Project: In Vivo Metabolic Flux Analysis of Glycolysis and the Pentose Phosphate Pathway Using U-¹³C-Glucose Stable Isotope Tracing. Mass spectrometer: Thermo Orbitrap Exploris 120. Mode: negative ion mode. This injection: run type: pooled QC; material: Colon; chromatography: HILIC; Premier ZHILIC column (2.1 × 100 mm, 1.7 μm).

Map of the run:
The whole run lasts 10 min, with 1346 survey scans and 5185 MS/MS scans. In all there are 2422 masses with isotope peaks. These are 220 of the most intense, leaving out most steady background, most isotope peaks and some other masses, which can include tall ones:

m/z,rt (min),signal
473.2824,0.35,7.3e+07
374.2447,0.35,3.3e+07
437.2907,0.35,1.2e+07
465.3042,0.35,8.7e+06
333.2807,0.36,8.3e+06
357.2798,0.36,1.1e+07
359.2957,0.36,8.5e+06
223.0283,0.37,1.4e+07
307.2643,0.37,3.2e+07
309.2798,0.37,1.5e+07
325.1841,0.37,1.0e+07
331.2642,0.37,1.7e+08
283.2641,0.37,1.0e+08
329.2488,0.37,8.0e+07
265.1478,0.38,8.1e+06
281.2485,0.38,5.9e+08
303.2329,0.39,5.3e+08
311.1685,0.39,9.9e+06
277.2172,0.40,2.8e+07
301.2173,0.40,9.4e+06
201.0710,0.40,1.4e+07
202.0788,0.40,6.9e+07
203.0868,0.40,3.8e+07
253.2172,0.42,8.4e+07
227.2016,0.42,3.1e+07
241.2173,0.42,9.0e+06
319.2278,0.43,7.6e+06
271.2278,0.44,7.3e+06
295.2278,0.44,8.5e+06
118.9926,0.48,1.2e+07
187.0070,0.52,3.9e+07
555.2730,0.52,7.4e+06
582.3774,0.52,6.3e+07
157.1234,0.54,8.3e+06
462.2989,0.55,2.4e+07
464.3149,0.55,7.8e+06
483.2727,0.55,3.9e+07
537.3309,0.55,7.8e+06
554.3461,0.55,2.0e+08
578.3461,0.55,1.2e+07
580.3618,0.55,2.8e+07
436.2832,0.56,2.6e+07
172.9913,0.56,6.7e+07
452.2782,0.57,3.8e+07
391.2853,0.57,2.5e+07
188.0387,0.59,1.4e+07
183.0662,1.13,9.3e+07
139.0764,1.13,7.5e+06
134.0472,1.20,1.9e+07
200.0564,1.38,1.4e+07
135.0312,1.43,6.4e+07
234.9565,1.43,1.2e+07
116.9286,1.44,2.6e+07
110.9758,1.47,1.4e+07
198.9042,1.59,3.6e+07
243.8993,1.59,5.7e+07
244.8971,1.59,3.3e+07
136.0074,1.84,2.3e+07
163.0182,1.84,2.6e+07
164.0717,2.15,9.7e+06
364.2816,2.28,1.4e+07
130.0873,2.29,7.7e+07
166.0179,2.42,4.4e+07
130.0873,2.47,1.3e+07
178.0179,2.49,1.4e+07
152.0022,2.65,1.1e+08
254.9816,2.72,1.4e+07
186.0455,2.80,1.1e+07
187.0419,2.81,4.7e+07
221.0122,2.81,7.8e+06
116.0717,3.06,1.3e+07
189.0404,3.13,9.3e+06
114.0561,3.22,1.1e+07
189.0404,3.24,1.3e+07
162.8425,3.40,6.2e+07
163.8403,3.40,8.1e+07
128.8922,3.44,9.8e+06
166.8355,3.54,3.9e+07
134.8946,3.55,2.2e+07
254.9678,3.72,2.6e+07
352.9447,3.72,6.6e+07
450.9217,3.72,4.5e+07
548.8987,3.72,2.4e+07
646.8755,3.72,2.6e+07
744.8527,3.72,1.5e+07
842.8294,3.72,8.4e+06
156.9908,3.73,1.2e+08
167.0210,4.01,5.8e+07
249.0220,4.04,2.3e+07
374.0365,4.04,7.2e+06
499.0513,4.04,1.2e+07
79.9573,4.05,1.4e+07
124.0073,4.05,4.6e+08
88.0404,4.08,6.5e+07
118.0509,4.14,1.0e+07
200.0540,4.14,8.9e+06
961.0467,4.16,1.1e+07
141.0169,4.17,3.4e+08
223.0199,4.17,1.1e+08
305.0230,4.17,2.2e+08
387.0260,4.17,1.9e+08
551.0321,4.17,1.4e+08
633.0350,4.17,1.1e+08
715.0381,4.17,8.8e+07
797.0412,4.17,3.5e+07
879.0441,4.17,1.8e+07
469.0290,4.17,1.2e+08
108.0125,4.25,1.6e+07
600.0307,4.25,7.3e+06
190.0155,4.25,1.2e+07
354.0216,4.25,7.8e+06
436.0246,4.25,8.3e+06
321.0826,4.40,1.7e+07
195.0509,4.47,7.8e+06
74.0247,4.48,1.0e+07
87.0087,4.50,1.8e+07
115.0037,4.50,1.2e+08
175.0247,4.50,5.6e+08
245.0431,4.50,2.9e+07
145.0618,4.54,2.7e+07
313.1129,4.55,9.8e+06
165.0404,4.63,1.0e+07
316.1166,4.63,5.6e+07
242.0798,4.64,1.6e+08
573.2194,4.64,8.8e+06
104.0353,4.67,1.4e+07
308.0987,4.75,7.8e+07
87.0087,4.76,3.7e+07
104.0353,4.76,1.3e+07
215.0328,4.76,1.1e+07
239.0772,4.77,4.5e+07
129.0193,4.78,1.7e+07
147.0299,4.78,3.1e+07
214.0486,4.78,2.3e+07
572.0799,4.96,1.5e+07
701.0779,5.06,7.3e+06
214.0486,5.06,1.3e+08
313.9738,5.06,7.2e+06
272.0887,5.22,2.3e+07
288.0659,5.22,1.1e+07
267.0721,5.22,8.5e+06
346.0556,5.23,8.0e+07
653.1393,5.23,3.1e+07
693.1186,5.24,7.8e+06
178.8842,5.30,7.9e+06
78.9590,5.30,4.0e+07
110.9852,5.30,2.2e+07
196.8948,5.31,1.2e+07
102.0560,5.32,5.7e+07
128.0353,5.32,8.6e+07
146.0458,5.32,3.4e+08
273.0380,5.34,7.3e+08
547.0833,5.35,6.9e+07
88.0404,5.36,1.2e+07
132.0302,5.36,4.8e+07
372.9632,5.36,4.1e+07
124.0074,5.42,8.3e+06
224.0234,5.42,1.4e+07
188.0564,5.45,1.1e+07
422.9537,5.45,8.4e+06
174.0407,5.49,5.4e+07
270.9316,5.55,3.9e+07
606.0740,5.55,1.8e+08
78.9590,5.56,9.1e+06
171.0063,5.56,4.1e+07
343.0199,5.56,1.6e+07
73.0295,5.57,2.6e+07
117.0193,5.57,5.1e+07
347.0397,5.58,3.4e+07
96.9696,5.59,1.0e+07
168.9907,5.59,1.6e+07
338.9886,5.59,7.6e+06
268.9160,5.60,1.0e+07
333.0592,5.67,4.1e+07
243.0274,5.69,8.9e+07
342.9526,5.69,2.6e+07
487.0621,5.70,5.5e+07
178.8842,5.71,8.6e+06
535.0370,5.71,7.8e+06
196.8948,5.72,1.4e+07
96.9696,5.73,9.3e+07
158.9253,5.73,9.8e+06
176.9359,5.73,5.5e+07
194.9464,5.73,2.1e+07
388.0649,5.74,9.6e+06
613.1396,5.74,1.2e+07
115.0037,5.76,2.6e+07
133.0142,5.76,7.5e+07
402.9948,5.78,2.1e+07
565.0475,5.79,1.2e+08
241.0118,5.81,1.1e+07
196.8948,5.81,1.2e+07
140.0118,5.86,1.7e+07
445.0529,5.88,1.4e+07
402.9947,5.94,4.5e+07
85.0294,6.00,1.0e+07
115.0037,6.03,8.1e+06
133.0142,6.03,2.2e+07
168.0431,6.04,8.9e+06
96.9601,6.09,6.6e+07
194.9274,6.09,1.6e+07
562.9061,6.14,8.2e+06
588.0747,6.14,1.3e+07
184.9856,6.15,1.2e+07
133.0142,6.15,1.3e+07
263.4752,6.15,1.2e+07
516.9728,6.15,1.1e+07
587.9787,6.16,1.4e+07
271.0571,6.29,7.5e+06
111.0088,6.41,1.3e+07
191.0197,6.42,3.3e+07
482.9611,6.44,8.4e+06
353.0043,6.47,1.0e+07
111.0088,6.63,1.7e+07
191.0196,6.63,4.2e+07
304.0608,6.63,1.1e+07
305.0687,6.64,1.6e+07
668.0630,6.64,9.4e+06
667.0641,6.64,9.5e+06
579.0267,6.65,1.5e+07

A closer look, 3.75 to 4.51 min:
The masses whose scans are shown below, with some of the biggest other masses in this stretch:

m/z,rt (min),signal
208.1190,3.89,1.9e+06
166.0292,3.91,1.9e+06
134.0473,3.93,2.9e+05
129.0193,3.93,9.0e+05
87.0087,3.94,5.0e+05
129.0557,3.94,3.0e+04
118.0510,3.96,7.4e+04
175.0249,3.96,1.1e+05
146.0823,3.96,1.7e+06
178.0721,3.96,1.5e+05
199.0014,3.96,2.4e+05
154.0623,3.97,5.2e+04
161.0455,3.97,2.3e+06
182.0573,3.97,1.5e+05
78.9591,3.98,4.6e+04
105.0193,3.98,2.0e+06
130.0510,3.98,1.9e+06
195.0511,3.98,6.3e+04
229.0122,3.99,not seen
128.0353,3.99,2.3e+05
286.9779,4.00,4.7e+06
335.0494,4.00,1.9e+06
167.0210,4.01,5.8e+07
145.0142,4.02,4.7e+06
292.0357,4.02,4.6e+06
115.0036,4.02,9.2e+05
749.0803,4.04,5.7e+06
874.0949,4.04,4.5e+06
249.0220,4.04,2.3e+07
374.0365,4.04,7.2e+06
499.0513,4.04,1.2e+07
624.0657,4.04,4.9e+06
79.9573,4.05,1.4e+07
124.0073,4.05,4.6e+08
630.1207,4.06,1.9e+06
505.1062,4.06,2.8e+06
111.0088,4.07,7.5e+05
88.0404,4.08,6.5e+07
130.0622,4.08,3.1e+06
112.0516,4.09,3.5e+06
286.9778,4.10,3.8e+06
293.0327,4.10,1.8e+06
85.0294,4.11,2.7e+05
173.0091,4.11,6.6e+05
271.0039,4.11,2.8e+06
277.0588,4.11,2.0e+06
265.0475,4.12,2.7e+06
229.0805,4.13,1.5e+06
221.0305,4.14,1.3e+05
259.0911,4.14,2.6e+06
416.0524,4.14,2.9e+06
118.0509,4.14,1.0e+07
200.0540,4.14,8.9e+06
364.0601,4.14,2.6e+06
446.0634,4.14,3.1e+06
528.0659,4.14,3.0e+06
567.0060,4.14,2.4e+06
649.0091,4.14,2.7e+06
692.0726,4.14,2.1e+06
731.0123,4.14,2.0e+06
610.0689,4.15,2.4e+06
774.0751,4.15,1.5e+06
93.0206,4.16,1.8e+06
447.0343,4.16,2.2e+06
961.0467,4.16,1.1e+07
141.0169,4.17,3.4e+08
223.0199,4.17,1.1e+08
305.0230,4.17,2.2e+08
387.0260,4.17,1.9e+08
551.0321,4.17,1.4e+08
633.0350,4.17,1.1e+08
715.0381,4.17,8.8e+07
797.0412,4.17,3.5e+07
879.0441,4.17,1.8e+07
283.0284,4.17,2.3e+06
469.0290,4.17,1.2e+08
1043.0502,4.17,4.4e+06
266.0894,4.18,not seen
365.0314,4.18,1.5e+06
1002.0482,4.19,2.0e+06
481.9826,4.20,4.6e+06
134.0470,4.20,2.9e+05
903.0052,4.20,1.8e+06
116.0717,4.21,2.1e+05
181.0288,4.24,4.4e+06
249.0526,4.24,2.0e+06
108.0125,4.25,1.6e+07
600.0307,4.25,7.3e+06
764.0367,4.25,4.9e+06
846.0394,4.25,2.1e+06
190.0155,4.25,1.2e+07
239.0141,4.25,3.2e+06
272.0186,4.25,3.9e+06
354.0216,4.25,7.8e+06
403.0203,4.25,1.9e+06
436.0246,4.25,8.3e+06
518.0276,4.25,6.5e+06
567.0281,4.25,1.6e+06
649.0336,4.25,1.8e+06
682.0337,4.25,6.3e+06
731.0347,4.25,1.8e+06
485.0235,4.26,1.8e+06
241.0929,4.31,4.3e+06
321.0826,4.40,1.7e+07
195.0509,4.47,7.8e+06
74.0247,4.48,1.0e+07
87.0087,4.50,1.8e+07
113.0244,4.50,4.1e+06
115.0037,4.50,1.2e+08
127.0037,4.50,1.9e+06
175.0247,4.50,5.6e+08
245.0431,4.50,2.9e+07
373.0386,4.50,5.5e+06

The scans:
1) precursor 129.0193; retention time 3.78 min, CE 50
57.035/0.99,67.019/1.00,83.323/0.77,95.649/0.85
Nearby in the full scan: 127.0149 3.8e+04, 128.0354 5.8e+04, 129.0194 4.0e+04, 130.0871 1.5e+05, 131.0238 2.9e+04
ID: Ion formula C5H5O4-; adduct and structure open.
Annotated peaks:
  67.019 = C4H3O-
  57.035 = C3H5O-

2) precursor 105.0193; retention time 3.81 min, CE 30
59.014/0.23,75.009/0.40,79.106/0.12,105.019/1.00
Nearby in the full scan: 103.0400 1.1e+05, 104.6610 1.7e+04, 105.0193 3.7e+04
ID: Ion formula C3H5O4-; adduct and structure open.
Annotated peaks:
  105.019 = C3H5O4- (precursor)
  75.009 = C2H3O3-
  59.014 = C2H3O2-

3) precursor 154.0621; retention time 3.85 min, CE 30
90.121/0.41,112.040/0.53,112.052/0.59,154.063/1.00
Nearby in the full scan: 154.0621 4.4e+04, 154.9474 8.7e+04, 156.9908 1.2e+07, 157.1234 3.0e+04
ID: C6H8N3O2-; most likely C6H9N3O2 as [M-H]-. No structure assigned.
Annotated peaks:
  154.063 = C6H8N3O2- (precursor)
  112.052 = C4H6N3O-
  112.040 = C5H6NO2-

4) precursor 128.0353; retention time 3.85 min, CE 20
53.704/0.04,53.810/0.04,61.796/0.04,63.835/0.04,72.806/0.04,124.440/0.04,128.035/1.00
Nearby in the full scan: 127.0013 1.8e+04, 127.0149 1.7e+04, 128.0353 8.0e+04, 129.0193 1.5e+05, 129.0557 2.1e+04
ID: Ion formula C5H6NO3-; adduct and structure open. A better scan would help confirm this.

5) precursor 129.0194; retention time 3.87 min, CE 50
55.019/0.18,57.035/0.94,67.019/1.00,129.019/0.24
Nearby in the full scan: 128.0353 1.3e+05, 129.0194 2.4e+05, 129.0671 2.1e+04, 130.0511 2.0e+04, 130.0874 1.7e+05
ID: Ion formula C5H5O4-; adduct and structure open.
Annotated peaks:
  129.019 = C5H5O4- (precursor)
  67.019 = C4H3O-
  57.035 = C3H5O-
  55.019 = C3H3O-

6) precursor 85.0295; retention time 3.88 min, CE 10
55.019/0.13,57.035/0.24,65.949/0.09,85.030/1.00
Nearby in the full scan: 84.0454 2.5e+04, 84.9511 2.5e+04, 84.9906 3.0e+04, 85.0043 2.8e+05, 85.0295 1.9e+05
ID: C4H5O2-; most likely C4H6O2 as [M-H]-. No structure assigned.
Ranked candidates for C4H6O2 [M-H]-:
  0.24 Methacrylic acid, C=C(C)C(=O)O
  0.10 Cyclopropane carboxylic acid, O=C(O)C1CC1
  0.10 5-oxabicyclo[2.1.0]pentan-1-ol, OC12CCC1O2
  0.56 not listed
Annotated peaks:
  85.030 = C4H5O2- (precursor)
  57.035 = C3H5O-
  55.019 = C3H3O-

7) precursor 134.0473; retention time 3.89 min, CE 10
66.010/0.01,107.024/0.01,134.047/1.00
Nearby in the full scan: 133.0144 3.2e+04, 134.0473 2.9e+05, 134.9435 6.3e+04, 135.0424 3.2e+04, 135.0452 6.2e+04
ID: Ion formula C5H4N5-; adduct and structure open.

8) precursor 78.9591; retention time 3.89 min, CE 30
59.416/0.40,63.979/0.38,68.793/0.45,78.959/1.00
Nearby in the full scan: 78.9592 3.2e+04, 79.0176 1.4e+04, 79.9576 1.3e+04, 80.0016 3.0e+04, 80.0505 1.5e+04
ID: Ion formula O3P-; adduct and structure open. May be an in-source fragment.

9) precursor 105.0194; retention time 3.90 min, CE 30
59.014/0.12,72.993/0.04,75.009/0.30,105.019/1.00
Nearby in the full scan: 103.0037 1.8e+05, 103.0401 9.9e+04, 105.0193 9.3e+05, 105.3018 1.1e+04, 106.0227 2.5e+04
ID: Ion formula C3H5O4-; adduct and structure open.
Annotated peaks:
  105.019 = C3H5O4- (precursor)
  75.009 = C2H3O3-
  72.993 = C2HO3-
  59.014 = C2H3O2-

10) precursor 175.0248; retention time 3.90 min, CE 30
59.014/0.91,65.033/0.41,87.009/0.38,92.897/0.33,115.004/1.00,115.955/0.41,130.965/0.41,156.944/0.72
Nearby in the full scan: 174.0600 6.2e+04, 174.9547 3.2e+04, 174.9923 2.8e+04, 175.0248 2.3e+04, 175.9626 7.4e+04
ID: Ion formula C6H7O6-; adduct and structure open.
Annotated peaks:
  115.004 = C4H3O4-
  87.009 = C3H3O3-
  59.014 = C2H3O2-

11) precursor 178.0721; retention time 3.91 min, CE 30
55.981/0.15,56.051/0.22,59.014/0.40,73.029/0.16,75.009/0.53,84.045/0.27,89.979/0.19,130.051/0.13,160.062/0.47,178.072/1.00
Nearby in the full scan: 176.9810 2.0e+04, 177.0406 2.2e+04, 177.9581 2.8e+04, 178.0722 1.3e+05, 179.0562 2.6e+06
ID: Ion formula C6H12NO5-; adduct and structure open.
Annotated peaks:
  178.072 = C6H12NO5- (precursor)
  160.062 = C6H10NO4-
  130.051 = C5H8NO3-
  84.045 = C4H6NO-
  75.009 = C2H3O3-
  73.029 = C3H5O2-
  59.014 = C2H3O2-
  56.051 = C3H6N-

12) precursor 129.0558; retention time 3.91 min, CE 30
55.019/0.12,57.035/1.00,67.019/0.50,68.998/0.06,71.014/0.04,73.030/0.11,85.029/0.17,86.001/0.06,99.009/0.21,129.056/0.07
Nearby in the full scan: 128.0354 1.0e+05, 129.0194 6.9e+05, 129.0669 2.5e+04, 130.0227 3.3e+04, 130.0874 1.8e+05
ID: Ion formula C6H9O3-; adduct and structure open.
Annotated peaks:
  129.056 = C6H9O3- (precursor)
  99.009 = C4H3O3-
  85.029 = C4H5O2-
  73.030 = C3H5O2-
  71.014 = C3H3O2-
  68.998 = C3HO2-
  67.019 = C4H3O-
  57.035 = C3H5O-
  55.019 = C3H3O-

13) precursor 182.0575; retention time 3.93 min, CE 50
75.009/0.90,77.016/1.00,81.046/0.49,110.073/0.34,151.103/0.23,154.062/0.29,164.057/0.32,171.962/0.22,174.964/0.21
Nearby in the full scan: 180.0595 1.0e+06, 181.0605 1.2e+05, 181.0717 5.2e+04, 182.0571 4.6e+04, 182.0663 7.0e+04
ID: Fragments with one fitting formula: 154.062 C6H8N3O2-, 110.073 C5H8N3-, 81.046 C4H5N2-, 75.009 C2H3O3-. The spectrum may be mixed.

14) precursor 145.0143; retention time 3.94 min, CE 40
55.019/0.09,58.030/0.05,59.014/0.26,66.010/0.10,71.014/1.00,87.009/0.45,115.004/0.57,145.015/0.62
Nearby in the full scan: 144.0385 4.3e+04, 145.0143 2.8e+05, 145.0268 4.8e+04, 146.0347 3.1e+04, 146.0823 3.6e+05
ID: Ion formula C5H5O5-; adduct and structure open.
Annotated peaks:
  145.015 = C5H5O5- (precursor)
  115.004 = C4H3O4-
  87.009 = C3H3O3-
  71.014 = C3H3O2-
  59.014 = C2H3O2-
  55.019 = C3H3O-

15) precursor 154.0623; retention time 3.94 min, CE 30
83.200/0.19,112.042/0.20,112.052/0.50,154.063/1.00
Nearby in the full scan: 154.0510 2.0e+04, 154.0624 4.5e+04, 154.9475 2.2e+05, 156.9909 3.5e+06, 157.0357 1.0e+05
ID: C6H8N3O2-; most likely C6H9N3O2 as [M-H]-. No structure assigned.
Annotated peaks:
  154.063 = C6H8N3O2- (precursor)
  112.052 = C4H6N3O-

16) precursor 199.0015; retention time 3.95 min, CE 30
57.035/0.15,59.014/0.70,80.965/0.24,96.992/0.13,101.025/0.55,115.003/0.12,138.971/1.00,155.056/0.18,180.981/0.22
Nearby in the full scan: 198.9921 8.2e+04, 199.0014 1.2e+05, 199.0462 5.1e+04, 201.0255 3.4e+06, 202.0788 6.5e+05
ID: Neutral losses: H3PO4 to 101.025. Fragments with one fitting formula: 101.025 C4H5O3-, 59.014 C2H3O2-, 57.035 C3H5O-. The spectrum may be mixed.

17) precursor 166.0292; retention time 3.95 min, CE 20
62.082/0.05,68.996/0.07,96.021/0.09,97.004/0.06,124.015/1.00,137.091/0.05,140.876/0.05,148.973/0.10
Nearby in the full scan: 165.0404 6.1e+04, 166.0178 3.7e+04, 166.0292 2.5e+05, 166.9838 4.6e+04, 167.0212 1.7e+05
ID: Tentative composition C3H8N3O3S-. A better scan would help confirm this. Much of the strong signal is not assigned to this ion.

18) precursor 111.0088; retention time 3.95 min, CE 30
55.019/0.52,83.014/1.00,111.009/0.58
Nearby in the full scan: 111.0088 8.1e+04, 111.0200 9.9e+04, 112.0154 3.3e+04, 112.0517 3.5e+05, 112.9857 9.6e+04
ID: C5H3O3-; most likely C5H4O3 as [M-H]-. No structure assigned.
Ranked candidates for C5H4O3 [M-H]-:
  0.13 3-hydroxy-2H-pyran-2-one, O=c1occcc1O
  0.06 2-hydroxyfuran-3-carbaldehyde, O=Cc1ccoc1O
  0.06 5-hydroxyfuran-2-carbaldehyde, O=Cc1ccc(O)o1
  0.04 3-hydroxyfuran-2-carbaldehyde, O=Cc1occc1O
  0.04 5-hydroxycyclopent-3-ene-1,2-dione, O=C1C=CC(O)C1=O (in silico)
  0.67 not listed
Annotated peaks:
  111.009 = C5H3O3- (precursor)
  83.014 = C4H3O2-
  55.019 = C3H3O-

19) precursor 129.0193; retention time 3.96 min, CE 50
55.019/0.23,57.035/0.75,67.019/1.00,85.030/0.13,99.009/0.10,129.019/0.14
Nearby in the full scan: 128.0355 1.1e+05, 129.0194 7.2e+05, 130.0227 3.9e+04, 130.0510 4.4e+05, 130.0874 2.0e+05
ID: Ion formula C5H5O4-; adduct and structure open.
Annotated peaks:
  129.019 = C5H5O4- (precursor)
  99.009 = C4H3O3-
  85.030 = C4H5O2-
  67.019 = C4H3O-
  57.035 = C3H5O-
  55.019 = C3H3O-

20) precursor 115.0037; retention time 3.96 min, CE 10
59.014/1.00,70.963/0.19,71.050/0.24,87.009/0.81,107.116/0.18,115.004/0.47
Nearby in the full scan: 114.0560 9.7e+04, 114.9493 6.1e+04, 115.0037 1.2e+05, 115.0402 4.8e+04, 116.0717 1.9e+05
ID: C4H3O4-; most likely C4H4O4 as [M-H]-. No structure assigned.
Ranked candidates for C4H4O4 [M-H]-:
  0.26 2,3,4-trihydroxycyclobut-2-en-1-one, O=C1C(O)=C(O)C1O
  0.13 Glycolide, O=C1COC(=O)CO1
  0.04 2-formyloxyprop-2-enoic acid, C=C(OC=O)C(=O)O
  0.57 not listed
Annotated peaks:
  115.004 = C4H3O4- (precursor)
  87.009 = C3H3O3-
  59.014 = C2H3O2-

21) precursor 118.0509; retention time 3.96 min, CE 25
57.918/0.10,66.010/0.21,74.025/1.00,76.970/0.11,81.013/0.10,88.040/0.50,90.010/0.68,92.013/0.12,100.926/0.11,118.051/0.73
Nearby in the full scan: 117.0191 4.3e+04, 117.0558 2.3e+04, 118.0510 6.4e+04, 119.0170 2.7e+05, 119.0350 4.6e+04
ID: [M-H]- of C4H9NO3; a weak lead is threonine, CC(O)C(N)C(=O)O or something close to it.
Ranked candidates for C4H9NO3 [M-H]-:
  0.38 threonine, CC(O)C(N)C(=O)O
  0.05 1-amino-1,3-dihydroxybutan-2-one, CC(O)C(=O)C(N)O
  0.57 not listed
Annotated peaks:
  118.051 = C4H8NO3- (precursor)
  88.040 = C3H6NO2-
  74.025 = C2H4NO2-

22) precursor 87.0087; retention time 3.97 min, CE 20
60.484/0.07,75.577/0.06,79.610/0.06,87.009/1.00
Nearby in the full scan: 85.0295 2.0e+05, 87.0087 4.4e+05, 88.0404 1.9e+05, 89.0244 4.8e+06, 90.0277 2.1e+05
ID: Ion formula C3H3O3-; adduct and structure open. A better scan would help confirm this.

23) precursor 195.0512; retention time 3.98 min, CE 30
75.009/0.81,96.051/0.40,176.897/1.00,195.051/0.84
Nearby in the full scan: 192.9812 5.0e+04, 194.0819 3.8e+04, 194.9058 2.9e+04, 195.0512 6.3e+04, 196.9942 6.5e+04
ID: Tentative composition C6H11O7-.

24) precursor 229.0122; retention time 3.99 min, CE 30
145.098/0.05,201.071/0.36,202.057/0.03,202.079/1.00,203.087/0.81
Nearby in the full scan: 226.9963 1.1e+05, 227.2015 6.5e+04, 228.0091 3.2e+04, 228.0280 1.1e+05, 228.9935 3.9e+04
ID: Tentative composition C5H10O8P-. Another ion of the same compound would help confirm this. Much of the strong signal is not assigned to this ion.

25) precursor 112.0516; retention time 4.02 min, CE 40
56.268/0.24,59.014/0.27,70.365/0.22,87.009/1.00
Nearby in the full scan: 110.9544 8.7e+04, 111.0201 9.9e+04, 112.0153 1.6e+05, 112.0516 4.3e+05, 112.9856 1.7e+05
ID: Ion formula C4H6N3O-; adduct and structure open. Another ion of the same compound would help confirm this. Much of the strong signal is not assigned to this ion.

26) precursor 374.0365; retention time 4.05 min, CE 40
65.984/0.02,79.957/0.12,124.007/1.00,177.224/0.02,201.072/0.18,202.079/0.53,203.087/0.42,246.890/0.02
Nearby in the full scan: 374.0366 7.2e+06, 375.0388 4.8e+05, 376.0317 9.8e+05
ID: Ranked ion formulas (unconfirmed): C17H13ClN3O3S-, score 0.10.

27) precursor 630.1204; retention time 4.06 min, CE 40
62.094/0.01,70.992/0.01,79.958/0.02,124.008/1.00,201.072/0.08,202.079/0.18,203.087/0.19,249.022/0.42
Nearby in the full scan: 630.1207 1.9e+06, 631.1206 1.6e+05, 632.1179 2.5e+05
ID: No annotation.

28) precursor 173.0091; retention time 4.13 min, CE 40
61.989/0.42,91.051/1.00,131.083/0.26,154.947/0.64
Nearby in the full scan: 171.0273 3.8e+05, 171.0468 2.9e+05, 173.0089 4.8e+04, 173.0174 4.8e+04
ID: Tentative composition C6H5O6-. Much of the strong signal is not assigned to this ion.

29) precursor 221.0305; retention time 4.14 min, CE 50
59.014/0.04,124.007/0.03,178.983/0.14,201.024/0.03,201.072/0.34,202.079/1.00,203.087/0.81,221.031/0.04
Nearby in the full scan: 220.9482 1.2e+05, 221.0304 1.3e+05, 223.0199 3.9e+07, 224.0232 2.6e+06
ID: Ion formula C7H9O8-; adduct and structure open. Another ion of the same compound would help confirm this. Much of the strong signal is not assigned to this ion.

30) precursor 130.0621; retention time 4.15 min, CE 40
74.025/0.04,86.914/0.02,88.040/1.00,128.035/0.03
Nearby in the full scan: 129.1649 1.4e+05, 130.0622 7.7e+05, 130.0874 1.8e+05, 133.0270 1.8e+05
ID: C4H8N3O2-; most likely C4H9N3O2 as [M-H]-. No structure assigned.
Ranked candidates for C4H9N3O2 [M-H]-:
  0.15 Creatine, CN(CC(=O)O)C(=N)N
  0.85 not listed
Annotated peaks:
  88.040 = C3H6NO2-

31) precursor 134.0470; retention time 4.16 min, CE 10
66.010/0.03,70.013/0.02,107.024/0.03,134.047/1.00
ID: C5H4N5-; most likely C5H5N5 as [M-H]-. No structure assigned.

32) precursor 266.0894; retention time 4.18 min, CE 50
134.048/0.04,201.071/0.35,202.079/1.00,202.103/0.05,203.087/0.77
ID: Tentative composition C10H12N5O4-. Much of the strong signal is not assigned to this ion.

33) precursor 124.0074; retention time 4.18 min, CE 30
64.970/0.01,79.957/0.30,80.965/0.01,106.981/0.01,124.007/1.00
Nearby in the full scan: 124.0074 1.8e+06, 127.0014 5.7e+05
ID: [M-H]- of C2H7NO3S, probably Taurine, NCCS(=O)(=O)O. Likely class: Organic sulfonic acids and derivatives.
Ranked candidates for C2H7NO3S [M-H]-:
  0.77 Taurine, NCCS(=O)(=O)O
  0.23 not listed

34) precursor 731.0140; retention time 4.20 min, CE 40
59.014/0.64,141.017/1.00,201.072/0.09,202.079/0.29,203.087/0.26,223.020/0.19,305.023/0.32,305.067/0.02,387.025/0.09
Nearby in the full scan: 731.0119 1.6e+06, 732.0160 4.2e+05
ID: Probably not a sample metabolite as such: salt cluster ion, C16H27O20PNa7-.

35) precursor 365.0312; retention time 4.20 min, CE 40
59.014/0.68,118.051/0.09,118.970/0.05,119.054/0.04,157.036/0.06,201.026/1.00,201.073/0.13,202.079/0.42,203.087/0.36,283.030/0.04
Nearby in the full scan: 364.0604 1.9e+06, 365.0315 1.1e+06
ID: Fragments with one fitting formula: 118.051 C4H8NO3-, 59.014 C2H3O2-.

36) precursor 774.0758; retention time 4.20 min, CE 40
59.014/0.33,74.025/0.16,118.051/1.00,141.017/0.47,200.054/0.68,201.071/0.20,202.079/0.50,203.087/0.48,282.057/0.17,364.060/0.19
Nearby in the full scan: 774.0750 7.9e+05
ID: Fragments with one fitting formula: 118.051 C4H8NO3-, 74.025 C2H4NO2-, 59.014 C2H3O2-.

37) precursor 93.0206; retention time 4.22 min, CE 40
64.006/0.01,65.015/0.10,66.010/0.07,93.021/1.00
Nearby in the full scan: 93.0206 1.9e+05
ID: C3HN4-; most likely C3H2N4 as [M-H]-. No structure assigned.

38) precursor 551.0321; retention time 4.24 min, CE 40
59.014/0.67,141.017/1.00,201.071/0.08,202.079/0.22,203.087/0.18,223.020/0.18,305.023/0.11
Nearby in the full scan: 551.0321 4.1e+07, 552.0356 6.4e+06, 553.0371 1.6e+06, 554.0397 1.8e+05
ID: Probably not a sample metabolite as such: salt cluster ion, C14H21O14Na6-.

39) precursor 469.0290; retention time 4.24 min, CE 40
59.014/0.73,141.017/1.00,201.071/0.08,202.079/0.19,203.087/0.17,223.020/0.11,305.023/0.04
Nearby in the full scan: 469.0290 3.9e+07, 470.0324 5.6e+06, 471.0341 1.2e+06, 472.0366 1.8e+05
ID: Probably not a sample metabolite as such: salt cluster ion, C12H18O12Na5-.

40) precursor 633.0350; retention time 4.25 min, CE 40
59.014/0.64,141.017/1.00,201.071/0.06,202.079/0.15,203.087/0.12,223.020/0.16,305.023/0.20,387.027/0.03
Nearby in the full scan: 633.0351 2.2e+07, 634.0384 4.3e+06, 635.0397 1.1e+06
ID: Tentative composition C16H24N2NaO19P2-. Another ion of the same compound would help confirm this.
Annotated peaks:
  141.017 = C4H6NaO4-
  59.014 = C2H3O2-

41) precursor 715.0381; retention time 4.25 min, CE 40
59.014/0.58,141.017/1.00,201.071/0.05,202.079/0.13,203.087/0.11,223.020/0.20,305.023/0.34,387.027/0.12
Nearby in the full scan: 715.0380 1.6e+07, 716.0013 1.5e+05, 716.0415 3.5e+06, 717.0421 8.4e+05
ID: Probably not a sample metabolite as such: salt cluster ion, C18H27O18Na8-.

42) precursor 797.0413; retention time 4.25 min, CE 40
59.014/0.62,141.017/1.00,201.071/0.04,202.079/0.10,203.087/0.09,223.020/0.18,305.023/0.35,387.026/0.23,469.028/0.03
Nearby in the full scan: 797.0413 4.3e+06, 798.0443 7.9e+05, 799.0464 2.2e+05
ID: Probably not a sample metabolite as such: salt cluster ion, C20H30O20Na9-.

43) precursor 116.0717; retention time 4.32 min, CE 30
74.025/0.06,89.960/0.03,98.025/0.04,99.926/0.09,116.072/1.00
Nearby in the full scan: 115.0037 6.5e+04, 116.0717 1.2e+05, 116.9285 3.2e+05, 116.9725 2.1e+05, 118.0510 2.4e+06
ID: C5H10NO2-; most likely C5H11NO2 as [M-H]-. No structure assigned.

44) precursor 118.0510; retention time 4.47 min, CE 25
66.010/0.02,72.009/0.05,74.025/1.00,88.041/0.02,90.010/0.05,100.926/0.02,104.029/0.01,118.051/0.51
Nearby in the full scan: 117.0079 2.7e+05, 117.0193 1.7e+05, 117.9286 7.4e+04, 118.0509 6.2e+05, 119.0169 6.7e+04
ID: Best structure, with high confidence: threonine, CC(O)C(N)C(=O)O (C4H9NO3, [M-H]-). Likely class: Carboxylic acids and derivatives.
Ranked candidates for C4H9NO3 [M-H]-:
  0.91 threonine, CC(O)C(N)C(=O)O
  0.09 not listed
Annotated peaks:
  118.051 = C4H8NO3- (precursor)
  74.025 = C2H4NO2- glycinate
  72.009 = C2H2NO2-

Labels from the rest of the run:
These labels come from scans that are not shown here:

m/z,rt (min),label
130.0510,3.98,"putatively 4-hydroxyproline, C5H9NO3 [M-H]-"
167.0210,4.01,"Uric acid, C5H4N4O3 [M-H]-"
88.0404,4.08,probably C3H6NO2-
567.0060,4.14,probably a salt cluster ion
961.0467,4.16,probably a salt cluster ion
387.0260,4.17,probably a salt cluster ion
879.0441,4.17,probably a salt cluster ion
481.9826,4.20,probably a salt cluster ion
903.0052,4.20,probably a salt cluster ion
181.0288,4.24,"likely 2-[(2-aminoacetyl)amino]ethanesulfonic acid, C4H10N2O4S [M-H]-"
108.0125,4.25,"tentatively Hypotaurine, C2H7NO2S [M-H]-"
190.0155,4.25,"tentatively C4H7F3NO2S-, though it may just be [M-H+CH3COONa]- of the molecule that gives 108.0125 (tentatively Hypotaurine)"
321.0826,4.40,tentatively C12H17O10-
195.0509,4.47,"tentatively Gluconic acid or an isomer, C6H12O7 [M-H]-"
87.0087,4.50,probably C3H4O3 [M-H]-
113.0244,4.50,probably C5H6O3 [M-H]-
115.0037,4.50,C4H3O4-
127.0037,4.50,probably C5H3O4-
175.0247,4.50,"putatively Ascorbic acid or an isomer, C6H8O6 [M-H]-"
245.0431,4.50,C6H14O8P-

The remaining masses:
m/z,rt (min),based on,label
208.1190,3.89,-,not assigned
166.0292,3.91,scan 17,tentatively C3H8N3O3S- (the spectrum may be mixed)
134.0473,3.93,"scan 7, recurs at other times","C5H4N5- (perhaps background, or a peak's tail)"
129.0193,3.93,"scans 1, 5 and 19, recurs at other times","C5H5O4- (perhaps background, or a peak's tail)"
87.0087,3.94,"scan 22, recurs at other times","probably C3H3O3- (perhaps background, or a peak's tail)"
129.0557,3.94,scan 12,C6H9O3-
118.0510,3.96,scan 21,"tentatively threonine or an isomer, C4H9NO3 [M-H]-"
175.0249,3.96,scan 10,C6H7O6-
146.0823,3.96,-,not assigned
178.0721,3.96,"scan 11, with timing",probably [M+CH3COO]- of the molecule that gives 118.0510 (tentatively threonine or an isomer)
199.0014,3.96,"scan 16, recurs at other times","not assigned (perhaps background, or a peak's tail)"
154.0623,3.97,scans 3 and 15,probably C6H9N3O2 [M-H]-
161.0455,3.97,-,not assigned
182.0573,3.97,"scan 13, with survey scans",probably an isotope peak of 179.0561
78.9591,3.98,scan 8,probably O3P-
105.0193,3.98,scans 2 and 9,C3H5O4-
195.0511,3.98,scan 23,tentatively C6H11O7-
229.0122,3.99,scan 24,"tentatively C5H10O8P- (the spectrum may be mixed) (not in the survey scan, so doubtful)"
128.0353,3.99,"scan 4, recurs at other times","probably C5H6NO3- (perhaps background, or a peak's tail)"
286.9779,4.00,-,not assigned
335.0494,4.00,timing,probably [2M-H]- of the molecule that gives 167.0210 (Uric acid)
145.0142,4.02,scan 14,C5H5O5-
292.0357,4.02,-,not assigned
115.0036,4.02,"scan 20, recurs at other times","probably C4H4O4 [M-H]- (perhaps background, or a peak's tail)"
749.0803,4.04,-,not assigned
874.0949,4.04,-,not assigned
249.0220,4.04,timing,probably [2M-H]- of the molecule that gives 124.0073 (likely Taurine)
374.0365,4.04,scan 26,not assigned
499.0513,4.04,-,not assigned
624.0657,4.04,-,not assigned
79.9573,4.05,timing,probably an in-source fragment of the molecule that gives 124.0073 (likely Taurine)
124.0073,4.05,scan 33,"likely Taurine, C2H7NO3S [M-H]-"
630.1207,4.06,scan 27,not assigned
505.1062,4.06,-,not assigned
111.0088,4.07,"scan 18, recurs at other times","probably C5H4O3 [M-H]- (perhaps background, or a peak's tail)"
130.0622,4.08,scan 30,probably C4H9N3O2 [M-H]-
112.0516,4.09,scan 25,probably C4H6N3O- (the spectrum may be mixed)
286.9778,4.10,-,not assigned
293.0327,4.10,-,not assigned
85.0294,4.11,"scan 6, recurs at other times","probably C4H6O2 [M-H]- (perhaps background, or a peak's tail)"
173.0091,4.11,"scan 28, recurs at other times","tentatively C6H5O6- (the spectrum may be mixed) (perhaps background, or a peak's tail)"
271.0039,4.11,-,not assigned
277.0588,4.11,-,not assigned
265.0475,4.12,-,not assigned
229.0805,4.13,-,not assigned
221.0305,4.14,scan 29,probably C7H9O8- (the spectrum may be mixed)
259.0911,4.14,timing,probably [2M+Na-2H]- of the molecule that gives 118.0509 (threonine)
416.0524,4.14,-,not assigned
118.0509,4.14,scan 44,"threonine, C4H9NO3 [M-H]-"
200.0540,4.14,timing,probably [M-H+CH3COONa]- of the molecule that gives 118.0509 (threonine)
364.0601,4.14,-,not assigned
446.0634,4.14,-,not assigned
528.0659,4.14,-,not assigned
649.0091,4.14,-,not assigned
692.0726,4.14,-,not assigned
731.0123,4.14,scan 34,probably a salt cluster ion
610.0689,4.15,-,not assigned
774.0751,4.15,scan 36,not assigned
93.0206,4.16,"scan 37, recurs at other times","probably C3H2N4 [M-H]- (perhaps background, or a peak's tail)"
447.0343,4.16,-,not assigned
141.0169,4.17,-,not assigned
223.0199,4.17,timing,probably an in-source fragment of the molecule that gives 633.0350 (tentatively C16H24N2NaO19P2-)
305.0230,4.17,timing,probably an in-source fragment of the molecule that gives 633.0350 (tentatively C16H24N2NaO19P2-)
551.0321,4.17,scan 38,probably a salt cluster ion
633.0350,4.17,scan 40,tentatively C16H24N2NaO19P2-
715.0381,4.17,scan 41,probably a salt cluster ion
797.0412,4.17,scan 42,probably a salt cluster ion
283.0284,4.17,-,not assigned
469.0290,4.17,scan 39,probably a salt cluster ion
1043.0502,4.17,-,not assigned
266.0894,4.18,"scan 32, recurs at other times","tentatively C10H12N5O4- (the spectrum may be mixed) (not in the survey scan, so doubtful) (perhaps background, or a peak's tail)"
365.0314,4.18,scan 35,not assigned
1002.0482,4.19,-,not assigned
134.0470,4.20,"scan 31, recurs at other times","probably C5H5N5 [M-H]- (perhaps background, or a peak's tail)"
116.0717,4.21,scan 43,probably C5H11NO2 [M-H]-
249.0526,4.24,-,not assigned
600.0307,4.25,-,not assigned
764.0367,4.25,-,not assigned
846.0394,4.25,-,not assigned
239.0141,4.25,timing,probably [2M+Na-2H]- of the molecule that gives 108.0125 (tentatively Hypotaurine)
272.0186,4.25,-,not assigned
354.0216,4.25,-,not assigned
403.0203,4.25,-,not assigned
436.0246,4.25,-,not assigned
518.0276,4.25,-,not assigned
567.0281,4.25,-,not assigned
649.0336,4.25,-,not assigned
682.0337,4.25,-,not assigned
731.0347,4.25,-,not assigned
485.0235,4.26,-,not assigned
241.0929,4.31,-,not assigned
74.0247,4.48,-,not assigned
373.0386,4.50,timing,probably [2M+Na-2H]- of the molecule that gives 175.0247 (putatively Ascorbic acid or an isomer)

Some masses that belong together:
- At 3.96 min, 2 masses probably come from one molecule, tentatively threonine or an isomer (C4H9NO3): 118.0510 [M-H]- and 178.0721 [M+CH3COO]-.
- At 4.01 min, 2 masses probably come from one molecule, Uric acid (C5H4N4O3): 167.0210 [M-H]- and 335.0494 [2M-H]-.
- At 4.05 min, 3 masses probably come from one molecule, likely Taurine (C2H7NO3S): 124.0073 [M-H]-, 249.0220 [2M-H]- and 79.9573 fragment.
- At 4.14 min, 3 masses probably come from one molecule, threonine (C4H9NO3): 118.0509 [M-H]-, 200.0540 [M-H+CH3COONa]- and 259.0911 [2M+Na-2H]-.
- At 4.25 min, 2 masses probably come from one molecule, tentatively Hypotaurine (C2H7NO2S): 108.0125 [M-H]- and 239.0141 [2M+Na-2H]-.
- At 4.50 min, 2 masses probably come from one molecule, putatively Ascorbic acid or an isomer (C6H8O6): 175.0247 [M-H]- and 373.0386 [2M+Na-2H]-.